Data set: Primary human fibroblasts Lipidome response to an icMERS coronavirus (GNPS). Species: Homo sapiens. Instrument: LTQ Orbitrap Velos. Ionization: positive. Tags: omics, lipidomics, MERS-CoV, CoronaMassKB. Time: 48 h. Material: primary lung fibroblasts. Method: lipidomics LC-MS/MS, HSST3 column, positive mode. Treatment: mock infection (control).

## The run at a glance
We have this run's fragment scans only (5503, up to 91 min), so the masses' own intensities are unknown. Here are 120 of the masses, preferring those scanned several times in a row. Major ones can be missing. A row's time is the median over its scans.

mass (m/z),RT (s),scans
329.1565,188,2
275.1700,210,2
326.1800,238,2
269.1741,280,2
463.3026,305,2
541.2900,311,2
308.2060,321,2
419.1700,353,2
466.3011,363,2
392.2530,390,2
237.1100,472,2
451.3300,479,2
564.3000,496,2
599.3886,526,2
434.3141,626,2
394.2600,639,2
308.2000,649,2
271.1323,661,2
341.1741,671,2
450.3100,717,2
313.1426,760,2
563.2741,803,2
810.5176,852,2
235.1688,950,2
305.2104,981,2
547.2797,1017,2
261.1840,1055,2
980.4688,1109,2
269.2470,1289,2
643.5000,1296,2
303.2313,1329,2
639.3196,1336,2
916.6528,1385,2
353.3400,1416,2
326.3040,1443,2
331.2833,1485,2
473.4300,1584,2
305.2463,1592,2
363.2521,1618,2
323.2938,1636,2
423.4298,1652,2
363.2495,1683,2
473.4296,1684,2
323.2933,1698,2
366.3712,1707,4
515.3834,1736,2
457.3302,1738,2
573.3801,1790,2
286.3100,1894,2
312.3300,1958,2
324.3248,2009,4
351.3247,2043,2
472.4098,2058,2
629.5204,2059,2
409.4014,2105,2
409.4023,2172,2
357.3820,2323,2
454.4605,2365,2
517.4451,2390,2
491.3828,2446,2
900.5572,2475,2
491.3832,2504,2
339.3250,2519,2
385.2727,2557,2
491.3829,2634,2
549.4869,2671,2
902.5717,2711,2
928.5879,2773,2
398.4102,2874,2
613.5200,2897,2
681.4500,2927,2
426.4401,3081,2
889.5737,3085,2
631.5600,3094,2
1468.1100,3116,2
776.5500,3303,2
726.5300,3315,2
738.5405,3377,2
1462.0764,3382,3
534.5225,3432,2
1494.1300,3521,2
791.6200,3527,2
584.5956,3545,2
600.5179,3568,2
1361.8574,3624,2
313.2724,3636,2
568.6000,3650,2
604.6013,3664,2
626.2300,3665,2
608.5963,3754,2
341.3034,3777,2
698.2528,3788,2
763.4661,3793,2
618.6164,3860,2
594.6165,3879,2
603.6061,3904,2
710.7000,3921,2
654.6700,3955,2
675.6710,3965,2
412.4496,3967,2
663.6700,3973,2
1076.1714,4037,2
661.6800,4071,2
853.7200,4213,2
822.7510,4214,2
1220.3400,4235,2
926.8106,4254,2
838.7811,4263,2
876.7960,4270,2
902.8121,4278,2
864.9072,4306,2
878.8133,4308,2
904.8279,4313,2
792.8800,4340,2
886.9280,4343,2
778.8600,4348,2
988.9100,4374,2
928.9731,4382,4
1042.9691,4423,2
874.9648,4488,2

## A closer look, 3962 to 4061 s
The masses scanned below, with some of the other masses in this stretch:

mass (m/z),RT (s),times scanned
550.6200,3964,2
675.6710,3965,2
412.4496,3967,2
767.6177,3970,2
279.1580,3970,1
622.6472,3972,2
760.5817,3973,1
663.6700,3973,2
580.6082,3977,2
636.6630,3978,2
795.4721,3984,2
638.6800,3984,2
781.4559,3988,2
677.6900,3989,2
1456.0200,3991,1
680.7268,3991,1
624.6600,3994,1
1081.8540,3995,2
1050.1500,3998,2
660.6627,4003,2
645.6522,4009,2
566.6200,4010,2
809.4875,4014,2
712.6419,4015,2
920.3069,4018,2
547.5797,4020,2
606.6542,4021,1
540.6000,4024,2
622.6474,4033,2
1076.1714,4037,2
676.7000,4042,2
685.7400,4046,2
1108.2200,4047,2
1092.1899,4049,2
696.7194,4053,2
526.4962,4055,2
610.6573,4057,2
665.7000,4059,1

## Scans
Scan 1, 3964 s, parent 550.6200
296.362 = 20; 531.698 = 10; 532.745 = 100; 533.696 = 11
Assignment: Reads as inorganic or metal-containing ion.

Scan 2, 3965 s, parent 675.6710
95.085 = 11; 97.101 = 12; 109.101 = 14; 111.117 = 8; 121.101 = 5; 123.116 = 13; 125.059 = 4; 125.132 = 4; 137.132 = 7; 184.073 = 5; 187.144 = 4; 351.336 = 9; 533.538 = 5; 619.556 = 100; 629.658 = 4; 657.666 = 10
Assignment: Small ions: 137.132 C10H17+, 123.116 C9H15+, 111.117 C8H15+, 109.101 C8H13+, 97.101 C7H13+, 95.085 C7H11+.

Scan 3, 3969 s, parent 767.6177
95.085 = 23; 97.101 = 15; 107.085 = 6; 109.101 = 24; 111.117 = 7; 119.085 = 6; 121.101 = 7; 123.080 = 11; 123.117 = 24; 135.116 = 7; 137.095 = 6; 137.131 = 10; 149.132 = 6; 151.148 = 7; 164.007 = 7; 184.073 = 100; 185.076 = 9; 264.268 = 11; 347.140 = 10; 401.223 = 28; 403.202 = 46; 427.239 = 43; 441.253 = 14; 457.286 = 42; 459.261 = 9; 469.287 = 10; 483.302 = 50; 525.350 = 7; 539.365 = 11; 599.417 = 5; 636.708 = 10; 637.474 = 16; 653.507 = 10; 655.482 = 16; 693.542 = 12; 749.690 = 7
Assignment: Small ions: 151.148 C11H19+, 149.132 C11H17+, 137.131 C10H17+, 135.116 C10H15+, 123.117 C9H15+, 123.080 C8H11O+, 121.101 C9H13+, 119.085 C9H11+, 111.117 C8H15+, 109.101 C8H13+, 107.085 C8H11+, 97.101 C7H13+, 95.085 C7H11+.

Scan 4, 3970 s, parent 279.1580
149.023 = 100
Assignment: [M+H]+ of C16H22O4; a weak lead is Dibutyl phthalate, CCCCOC(=O)c1ccccc1C(=O)OCCCC or something close to it. Class: Benzene and substituted derivatives.
Annotated peaks:
149.023 C8H5O3+

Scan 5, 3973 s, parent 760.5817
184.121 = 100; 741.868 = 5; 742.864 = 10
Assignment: Best ion formula, uncertain: C42H83NO8P+. This scan alone may not settle the call. Much of the strong signal is not assigned to this ion.

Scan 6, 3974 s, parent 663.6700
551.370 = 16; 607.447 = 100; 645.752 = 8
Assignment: Best ion formula, uncertain: C43H87N2O2+. Another ion of the same compound would help confirm this. Much of the strong signal is not assigned to this ion.

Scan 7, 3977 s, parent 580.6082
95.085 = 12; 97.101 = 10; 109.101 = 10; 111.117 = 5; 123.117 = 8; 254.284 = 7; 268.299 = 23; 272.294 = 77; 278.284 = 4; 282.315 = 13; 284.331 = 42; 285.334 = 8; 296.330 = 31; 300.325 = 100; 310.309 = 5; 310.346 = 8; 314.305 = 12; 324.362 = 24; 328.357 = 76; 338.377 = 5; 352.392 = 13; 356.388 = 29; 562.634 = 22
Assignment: Small ions: 123.117 C9H15+, 109.101 C8H13+, 97.101 C7H13+, 95.085 C7H11+.

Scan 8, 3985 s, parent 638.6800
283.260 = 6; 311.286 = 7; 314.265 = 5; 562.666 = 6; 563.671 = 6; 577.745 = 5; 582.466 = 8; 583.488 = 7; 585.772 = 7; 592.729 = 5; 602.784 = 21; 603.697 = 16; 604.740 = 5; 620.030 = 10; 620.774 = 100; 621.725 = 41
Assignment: Reads as inorganic or metal-containing ion.

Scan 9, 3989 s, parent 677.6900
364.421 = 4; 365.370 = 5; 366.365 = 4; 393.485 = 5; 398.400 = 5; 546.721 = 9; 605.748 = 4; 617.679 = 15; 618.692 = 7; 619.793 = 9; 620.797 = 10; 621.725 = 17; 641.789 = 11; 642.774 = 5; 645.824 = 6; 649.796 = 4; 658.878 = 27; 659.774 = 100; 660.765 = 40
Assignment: Reads as inorganic or metal-containing ion.

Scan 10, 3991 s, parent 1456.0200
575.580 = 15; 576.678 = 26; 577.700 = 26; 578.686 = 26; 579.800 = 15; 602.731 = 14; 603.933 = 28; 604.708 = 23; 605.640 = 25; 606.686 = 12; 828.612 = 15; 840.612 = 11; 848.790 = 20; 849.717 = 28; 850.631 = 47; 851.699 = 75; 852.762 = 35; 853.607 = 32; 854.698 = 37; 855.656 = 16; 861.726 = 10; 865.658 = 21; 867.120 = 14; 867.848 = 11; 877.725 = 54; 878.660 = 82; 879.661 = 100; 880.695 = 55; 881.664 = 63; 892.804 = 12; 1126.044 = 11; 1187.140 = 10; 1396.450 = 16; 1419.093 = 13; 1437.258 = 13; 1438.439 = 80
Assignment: Best ion formula, uncertain: C81H149O17P2+. Another ion of the same compound would help confirm this. Much of the strong signal is not assigned to this ion.

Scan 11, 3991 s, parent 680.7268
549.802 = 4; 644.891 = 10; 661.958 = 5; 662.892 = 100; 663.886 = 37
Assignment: Reads as inorganic or metal-containing ion.

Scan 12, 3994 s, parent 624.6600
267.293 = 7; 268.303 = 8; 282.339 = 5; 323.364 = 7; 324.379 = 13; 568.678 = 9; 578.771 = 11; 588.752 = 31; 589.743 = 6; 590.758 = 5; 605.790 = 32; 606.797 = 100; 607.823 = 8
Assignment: Reads as inorganic or metal-containing ion.

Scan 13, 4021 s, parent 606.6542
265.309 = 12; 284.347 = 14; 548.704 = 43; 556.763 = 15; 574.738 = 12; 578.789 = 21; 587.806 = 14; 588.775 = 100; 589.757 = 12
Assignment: Reads as inorganic or metal-containing ion.

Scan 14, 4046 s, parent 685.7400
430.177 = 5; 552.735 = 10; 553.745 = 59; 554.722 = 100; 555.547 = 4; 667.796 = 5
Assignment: Reads as inorganic or metal-containing ion.

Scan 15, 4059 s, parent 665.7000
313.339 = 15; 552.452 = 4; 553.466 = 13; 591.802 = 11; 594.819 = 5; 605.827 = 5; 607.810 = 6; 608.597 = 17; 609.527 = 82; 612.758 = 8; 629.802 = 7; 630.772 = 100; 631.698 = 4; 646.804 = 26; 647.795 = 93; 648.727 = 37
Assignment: Reads as inorganic or metal-containing ion.

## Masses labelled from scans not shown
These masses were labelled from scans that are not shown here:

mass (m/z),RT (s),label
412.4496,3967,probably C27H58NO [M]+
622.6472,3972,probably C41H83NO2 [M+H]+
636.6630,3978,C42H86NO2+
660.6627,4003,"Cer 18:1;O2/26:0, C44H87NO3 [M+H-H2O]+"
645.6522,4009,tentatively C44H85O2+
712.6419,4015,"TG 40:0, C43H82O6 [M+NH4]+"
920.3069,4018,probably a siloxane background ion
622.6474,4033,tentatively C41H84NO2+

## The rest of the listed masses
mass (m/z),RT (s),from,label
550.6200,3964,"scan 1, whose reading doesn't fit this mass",unknown
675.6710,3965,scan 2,unknown
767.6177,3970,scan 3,unknown
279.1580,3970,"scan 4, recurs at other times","tentatively Dibutyl phthalate or an isomer, C16H22O4 [M+H]+, usually a lab contaminant (perhaps background, or a peak's tail)"
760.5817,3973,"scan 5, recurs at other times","tentatively C42H83NO8P+ (the spectrum may be mixed) (perhaps background, or a peak's tail)"
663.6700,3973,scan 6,tentatively C43H87N2O2+ (the spectrum may be mixed)
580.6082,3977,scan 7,unknown
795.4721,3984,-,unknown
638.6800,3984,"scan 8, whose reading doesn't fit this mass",unknown
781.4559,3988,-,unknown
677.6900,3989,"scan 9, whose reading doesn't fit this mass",unknown
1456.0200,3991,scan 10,tentatively C81H149O17P2+ (the spectrum may be mixed)
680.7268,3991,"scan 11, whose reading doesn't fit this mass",unknown
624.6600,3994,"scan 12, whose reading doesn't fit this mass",unknown
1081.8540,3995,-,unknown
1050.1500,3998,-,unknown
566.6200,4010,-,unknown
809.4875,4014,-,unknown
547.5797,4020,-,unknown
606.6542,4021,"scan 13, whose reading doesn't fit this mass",unknown
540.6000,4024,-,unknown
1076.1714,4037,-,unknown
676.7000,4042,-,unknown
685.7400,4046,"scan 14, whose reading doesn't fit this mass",unknown
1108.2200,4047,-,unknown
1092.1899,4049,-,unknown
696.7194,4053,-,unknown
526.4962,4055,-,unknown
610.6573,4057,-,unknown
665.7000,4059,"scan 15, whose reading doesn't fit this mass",unknown